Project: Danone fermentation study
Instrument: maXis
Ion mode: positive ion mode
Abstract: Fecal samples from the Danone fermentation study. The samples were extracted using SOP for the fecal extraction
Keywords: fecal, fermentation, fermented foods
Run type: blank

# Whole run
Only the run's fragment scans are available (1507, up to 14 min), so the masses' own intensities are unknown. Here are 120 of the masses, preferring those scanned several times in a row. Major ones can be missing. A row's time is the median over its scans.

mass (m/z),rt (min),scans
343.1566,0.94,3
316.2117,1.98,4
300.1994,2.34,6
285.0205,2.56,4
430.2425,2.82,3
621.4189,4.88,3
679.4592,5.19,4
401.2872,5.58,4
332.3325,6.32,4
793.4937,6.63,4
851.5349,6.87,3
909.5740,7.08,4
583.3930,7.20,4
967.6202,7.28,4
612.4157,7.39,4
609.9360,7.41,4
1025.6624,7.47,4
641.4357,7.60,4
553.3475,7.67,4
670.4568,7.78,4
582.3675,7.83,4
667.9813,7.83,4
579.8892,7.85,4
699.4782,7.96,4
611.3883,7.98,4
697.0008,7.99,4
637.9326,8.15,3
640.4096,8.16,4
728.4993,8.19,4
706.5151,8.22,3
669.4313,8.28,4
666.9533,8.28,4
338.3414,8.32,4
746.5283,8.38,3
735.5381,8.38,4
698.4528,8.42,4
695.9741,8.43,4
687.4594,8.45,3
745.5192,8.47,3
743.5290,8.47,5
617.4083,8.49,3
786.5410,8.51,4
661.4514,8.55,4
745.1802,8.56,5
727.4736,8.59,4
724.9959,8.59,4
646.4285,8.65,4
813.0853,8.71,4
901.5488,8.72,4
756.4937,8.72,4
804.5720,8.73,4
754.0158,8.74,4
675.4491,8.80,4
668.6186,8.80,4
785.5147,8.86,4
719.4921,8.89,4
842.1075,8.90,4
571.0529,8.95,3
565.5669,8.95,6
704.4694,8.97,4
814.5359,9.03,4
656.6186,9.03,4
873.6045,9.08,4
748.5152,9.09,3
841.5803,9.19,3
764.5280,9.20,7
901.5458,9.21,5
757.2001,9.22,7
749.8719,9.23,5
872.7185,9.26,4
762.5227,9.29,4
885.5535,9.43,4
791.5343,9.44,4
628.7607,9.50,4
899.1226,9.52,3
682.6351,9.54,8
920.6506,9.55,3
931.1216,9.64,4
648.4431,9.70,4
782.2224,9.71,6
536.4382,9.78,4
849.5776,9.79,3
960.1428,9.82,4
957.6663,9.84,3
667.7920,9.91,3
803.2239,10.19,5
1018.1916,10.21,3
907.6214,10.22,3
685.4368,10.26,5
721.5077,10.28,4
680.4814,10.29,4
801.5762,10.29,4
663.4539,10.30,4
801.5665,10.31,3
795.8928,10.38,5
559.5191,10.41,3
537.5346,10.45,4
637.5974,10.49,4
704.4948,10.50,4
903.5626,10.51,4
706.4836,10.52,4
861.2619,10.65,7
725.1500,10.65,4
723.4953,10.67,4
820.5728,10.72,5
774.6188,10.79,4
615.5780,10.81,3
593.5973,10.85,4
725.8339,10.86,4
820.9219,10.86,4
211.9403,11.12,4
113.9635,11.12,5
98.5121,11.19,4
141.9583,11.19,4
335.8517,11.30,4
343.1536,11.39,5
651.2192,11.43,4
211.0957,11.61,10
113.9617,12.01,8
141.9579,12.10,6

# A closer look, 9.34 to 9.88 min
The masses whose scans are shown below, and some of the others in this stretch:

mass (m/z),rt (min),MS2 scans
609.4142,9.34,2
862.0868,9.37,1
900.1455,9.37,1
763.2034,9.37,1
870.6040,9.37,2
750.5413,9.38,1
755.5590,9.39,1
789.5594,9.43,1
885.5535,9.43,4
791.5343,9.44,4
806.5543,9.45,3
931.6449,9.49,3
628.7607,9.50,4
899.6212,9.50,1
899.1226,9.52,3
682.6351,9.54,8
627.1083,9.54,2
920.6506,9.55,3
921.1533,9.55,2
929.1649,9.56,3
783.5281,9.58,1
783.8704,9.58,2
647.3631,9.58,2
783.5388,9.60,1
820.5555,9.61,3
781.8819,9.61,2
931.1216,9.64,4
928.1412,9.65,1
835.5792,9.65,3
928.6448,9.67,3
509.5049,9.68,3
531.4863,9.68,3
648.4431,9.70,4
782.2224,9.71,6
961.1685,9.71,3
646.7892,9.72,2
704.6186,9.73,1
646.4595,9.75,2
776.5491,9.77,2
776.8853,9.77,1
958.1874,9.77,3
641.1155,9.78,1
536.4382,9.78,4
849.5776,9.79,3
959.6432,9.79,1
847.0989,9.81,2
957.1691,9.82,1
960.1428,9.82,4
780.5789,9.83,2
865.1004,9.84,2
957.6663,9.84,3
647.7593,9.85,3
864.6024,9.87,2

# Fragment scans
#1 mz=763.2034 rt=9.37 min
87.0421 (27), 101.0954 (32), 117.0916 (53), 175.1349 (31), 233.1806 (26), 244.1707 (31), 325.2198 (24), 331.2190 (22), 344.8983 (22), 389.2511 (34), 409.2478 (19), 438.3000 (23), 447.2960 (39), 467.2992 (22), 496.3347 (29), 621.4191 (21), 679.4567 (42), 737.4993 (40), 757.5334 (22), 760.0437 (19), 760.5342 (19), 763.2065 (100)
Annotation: Best ion formula, uncertain: C33H40NaO19+. A better scan would help confirm this.

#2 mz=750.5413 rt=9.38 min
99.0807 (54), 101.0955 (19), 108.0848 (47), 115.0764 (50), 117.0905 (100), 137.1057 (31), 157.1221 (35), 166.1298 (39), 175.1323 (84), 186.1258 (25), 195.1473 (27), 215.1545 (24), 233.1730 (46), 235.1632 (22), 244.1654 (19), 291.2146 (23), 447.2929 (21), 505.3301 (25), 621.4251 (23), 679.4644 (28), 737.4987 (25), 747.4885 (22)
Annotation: Small ions: 99.0807 C6H11O+. No formula scored well. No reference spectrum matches.

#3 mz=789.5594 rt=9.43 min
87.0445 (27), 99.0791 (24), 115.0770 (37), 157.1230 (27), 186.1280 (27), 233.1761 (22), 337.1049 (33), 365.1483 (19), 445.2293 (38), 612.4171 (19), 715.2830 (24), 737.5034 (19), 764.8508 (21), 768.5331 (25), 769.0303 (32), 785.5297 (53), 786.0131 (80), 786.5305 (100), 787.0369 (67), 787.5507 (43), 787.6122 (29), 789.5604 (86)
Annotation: Small ions: 157.1230 C9H17O2+, 87.0445 C4H7O2+. No formula scored well. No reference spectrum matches.

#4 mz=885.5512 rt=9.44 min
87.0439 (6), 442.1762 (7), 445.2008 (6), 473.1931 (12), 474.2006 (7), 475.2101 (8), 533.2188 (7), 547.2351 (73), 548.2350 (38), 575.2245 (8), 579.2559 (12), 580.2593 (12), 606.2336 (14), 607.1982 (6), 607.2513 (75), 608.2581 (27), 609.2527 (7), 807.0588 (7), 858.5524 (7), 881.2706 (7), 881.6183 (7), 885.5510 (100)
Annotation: Likely formula C55H72N4O6 ([M+H]+, ion C55H73N4O6+). Likely class: Tetrapyrroles and derivatives.
Peak assignments:
885.5510: precursor
607.2513: C35H35N4O6+
547.2351: C33H31N4O4+
533.2188: C32H29N4O4+
474.2006: C27H28N3O5+
473.1931: C29H29O6+
442.1762: C26H24N3O4+
87.0439: C4H7O2+
Candidates for C55H72N4O6 [M+H]+, with the chance of each:
21% Pheophytin-b, C=Cc1c(C)c2cc3nc(c4c5[nH]c(cc6nc(cc1[nH]2)C(C=O)=C6CC)c(C)c5C(=O)C4C(=O)OC)C(CCC(=O)OCC=C(C)CCCC(C)CCCC(C)CCCC(C)C)C3C
10% C=CC1=C(C)c2cc3[nH]c(c4c5nc(cc6[nH]c(cc1n2)c(C=O)c6CC)C(C)=C5C(=O)C4C(=O)OC)C(CCC(=O)OCC=C(C)CCCC(C)CCCC(C)CCCC(C)C)C3C
5% CCC1=C(C)c2cc3[nH]c(cc4nc(c5c6[nH]c(cc1n2)c(C)c6C(O)=C5C(=O)OC)C(CCC(=O)OCC=C(C)CCCC(C)CCCC(C)CCCC(C)C)=C4C)c(C)c3C(C)=O
4% CCC1=C(C)c2cc3[nH]c(cc4nc(c5c6[nH]c(cc1n2)c(C)c6C(=O)C=5C(=O)OC)C(CCC(=O)OCC=C(C)CCCC(C)CCCC(C)CCCC(C)C)=C4C)c(C)c3=C(C)O
3% C=Cc1c(C=O)c2cc3nc(c4c5[nH]c(cc6nc(cc1[nH]2)C(C)=C6CC)c(C)c5C(O)=C4C(=O)OC)C(CCC(=O)OCC=C(C)CCCC(C)CCCC(C)CCCC(C)C)C3C
57% other

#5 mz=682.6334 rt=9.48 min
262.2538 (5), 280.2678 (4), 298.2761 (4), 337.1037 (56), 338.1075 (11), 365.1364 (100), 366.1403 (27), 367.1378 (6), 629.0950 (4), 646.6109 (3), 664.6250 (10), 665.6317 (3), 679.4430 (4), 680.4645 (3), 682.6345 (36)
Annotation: Composition C42H84NO5+; not identified further.

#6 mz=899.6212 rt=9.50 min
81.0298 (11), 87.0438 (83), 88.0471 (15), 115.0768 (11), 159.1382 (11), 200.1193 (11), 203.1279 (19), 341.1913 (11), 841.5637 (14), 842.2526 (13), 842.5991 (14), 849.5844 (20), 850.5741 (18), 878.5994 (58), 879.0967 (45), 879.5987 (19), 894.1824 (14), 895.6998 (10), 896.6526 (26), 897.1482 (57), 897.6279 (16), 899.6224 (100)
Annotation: Small ions: 159.1382 C9H19O2+, 87.0438 C4H7O2+. No formula scored well. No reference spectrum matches.

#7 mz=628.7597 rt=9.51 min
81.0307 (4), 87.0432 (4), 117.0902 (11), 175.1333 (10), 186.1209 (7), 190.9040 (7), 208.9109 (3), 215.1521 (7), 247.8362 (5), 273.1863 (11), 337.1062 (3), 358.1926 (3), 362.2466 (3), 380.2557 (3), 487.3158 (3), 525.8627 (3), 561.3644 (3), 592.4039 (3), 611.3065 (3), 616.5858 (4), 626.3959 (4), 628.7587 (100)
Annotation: Reads as inorganic or metal-containing ion. A better scan would help confirm this.

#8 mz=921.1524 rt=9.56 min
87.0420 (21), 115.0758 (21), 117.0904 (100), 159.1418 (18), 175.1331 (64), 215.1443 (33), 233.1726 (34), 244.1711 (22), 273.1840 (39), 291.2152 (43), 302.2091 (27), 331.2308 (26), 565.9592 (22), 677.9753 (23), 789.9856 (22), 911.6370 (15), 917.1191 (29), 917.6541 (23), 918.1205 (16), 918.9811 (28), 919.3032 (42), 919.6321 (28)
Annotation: Small ions: 115.0758 C6H11O2+. No formula scored well. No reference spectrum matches.

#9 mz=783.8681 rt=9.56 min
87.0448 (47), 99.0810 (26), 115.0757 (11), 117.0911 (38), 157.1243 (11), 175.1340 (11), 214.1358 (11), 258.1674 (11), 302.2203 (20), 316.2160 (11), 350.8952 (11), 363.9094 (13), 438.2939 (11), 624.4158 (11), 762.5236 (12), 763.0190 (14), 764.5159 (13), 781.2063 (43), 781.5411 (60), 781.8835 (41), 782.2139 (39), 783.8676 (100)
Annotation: Small ions: 117.0911 C6H13O2+, 115.0757 C6H11O2+, 99.0810 C6H11O+, 87.0448 C4H7O2+. No formula scored well. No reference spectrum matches.

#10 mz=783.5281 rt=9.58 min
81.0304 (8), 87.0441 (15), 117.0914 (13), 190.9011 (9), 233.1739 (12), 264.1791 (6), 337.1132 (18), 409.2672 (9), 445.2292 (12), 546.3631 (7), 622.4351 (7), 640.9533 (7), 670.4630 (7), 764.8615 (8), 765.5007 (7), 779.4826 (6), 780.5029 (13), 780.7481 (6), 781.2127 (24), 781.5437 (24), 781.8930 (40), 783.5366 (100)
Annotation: Small ions: 117.0914 C6H13O2+, 87.0441 C4H7O2+. No formula scored well. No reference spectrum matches.

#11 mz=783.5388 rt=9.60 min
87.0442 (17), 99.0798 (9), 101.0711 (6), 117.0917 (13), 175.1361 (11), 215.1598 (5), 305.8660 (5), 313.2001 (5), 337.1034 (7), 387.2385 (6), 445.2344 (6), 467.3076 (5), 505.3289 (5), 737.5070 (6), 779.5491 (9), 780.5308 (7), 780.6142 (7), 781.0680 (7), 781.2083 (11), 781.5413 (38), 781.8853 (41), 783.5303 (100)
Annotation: Small ions: 117.0917 C6H13O2+, 101.0711 C4H9N2O+, 87.0442 C4H7O2+. No formula scored well. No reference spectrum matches.

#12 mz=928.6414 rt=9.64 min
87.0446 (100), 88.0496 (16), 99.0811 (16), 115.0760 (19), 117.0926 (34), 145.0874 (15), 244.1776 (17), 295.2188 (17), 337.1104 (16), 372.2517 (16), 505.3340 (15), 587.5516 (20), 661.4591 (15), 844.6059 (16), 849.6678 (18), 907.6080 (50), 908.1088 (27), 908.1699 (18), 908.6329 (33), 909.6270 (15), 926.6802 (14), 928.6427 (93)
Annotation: Neutral losses: HF to 908.6329. Small ions: 115.0760 C6H11O2+, 99.0811 C6H11O+, 87.0446 C4H7O2+. No formula scored well. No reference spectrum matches.

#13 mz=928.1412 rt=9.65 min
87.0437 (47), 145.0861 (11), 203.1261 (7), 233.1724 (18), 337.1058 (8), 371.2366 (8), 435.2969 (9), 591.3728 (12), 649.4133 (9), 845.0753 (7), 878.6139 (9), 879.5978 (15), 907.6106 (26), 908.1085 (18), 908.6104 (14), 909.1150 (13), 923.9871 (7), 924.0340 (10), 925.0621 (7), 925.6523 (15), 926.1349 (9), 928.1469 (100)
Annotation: Small ions: 145.0861 C7H13O3+, 87.0437 C4H7O2+. No formula scored well. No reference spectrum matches.

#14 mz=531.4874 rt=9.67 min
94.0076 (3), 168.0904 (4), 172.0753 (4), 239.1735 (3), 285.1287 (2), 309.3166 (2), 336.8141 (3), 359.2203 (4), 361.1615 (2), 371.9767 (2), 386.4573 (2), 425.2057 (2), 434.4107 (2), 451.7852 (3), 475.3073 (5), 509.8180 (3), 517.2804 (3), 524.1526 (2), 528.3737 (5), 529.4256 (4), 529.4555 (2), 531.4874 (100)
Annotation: Best ion formula, uncertain: C32H64N2NaO2+. This ion alone may not settle the call.

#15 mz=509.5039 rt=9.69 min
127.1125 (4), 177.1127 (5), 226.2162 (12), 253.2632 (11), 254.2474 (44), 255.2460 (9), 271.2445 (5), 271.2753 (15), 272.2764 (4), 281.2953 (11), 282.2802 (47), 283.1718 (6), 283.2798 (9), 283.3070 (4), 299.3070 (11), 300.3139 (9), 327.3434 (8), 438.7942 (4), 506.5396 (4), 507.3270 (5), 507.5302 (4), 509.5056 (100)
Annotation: Best ion formula, uncertain: C32H65N2O2+. Likely class: Fatty Acyls.
Peak assignments:
509.5056: precursor
299.3070: C18H39N2O+
282.2802: C18H36NO+
281.2953: C18H37N2+
271.2753: C16H35N2O+
254.2474: C16H32NO+
253.2632: C16H33N2+
226.2162: C14H28NO+
127.1125: C8H15O+
Candidates for C32H64N2O2 [M+H]+, with the chance of each:
15% N-[2-(tetradecanoylamino)ethyl]hexadecanamide, CCCCCCCCCCCCCCCC(=O)NCCNC(=O)CCCCCCCCCCCCC
5% N-[4-(tetradecanoylamino)butyl]tetradecanamide, CCCCCCCCCCCCCC(=O)NCCCCNC(=O)CCCCCCCCCCCCC
3% N-[3-(tetradecanoylamino)butyl]tetradecanamide, CCCCCCCCCCCCCC(=O)NCCC(C)NC(=O)CCCCCCCCCCCCC
77% other

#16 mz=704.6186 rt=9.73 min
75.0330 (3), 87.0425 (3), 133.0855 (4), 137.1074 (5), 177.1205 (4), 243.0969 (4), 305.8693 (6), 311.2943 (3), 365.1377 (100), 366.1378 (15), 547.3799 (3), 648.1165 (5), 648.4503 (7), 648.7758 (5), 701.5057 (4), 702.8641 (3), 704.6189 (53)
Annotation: Composition C42H83NNaO5+; not identified further. This ion alone may not settle the call.

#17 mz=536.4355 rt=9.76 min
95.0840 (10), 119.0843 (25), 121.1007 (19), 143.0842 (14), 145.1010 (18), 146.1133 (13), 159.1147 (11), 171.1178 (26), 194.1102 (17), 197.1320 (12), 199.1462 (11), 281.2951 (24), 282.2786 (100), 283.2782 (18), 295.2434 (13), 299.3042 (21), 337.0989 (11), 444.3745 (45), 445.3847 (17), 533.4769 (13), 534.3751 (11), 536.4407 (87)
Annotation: Small ions: 145.1010 C11H13+, 121.1007 C9H13+. No formula scored well. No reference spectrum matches.

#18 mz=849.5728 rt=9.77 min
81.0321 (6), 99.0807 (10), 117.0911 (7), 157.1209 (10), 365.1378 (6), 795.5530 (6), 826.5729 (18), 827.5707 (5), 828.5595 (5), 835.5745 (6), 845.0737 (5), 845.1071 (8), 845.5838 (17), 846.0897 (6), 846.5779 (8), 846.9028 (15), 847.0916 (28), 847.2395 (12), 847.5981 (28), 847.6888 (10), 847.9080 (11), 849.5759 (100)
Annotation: Small ions: 117.0911 C6H13O2+, 99.0807 C6H11O+. No formula scored well. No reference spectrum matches.

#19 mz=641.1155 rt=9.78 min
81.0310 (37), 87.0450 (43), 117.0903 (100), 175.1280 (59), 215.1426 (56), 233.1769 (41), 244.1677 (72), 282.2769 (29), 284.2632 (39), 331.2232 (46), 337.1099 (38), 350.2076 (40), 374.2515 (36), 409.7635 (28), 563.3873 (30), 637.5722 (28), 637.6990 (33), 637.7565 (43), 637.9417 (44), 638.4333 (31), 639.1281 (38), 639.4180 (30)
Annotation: Best ion formula, uncertain: C30H25O16+. A better scan would help confirm this.

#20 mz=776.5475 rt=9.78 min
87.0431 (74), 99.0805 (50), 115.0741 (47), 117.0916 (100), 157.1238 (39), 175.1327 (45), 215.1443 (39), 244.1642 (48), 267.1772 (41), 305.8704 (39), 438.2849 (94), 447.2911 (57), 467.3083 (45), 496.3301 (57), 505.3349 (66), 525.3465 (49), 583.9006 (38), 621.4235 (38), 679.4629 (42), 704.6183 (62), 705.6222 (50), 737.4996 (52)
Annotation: Small ions: 117.0916 C6H13O2+, 99.0805 C6H11O+, 87.0431 C4H7O2+. No formula scored well. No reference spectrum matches.

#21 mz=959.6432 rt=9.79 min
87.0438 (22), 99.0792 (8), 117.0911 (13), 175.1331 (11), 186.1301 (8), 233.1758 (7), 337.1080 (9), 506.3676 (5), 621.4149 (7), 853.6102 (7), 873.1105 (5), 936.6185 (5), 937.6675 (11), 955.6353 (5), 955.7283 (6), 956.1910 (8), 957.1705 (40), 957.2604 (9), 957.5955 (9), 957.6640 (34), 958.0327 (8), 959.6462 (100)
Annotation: Small ions: 117.0911 C6H13O2+, 87.0438 C4H7O2+. No formula scored well. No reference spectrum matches.

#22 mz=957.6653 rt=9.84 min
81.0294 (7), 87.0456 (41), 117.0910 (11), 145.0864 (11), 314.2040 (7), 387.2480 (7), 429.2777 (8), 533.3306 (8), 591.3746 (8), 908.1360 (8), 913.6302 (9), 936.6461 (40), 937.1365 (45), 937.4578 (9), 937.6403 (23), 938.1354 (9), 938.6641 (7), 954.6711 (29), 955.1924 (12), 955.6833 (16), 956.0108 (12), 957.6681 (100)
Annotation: Small ions: 145.0864 C7H13O3+, 117.0910 C6H13O2+. No formula scored well. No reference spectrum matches.

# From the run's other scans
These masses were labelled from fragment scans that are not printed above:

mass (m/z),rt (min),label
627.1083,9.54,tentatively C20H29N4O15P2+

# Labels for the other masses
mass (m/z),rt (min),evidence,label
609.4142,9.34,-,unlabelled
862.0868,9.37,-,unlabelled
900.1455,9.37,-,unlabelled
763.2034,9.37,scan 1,tentatively C33H40NaO19+
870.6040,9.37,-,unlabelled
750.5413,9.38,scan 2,unlabelled
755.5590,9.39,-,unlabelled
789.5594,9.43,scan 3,unlabelled
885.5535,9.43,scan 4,probably C55H72N4O6 [M+H]+
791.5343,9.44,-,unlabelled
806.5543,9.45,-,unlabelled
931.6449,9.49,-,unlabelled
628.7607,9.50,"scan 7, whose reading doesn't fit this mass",unlabelled
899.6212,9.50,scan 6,unlabelled
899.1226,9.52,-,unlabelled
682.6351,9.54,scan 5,probably C42H84NO5+
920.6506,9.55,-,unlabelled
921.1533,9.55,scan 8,unlabelled
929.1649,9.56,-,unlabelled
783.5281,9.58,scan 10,unlabelled
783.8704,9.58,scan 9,unlabelled
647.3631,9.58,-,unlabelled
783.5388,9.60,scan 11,unlabelled
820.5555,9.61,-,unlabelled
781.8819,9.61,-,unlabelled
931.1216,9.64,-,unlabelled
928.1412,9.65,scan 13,unlabelled
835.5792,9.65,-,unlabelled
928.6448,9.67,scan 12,unlabelled
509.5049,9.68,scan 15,tentatively C32H65N2O2+
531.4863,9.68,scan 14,tentatively C32H64N2NaO2+
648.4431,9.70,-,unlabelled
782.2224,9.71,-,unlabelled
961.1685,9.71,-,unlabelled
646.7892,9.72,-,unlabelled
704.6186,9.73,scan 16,probably C42H83NNaO5+
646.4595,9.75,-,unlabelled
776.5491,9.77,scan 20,unlabelled
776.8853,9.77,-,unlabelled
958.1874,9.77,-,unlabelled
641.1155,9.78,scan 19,tentatively C30H25O16+
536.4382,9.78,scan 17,unlabelled
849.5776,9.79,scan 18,unlabelled
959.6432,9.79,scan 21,unlabelled
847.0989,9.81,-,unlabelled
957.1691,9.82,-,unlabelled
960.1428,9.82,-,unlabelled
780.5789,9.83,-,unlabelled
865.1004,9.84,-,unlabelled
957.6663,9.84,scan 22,unlabelled
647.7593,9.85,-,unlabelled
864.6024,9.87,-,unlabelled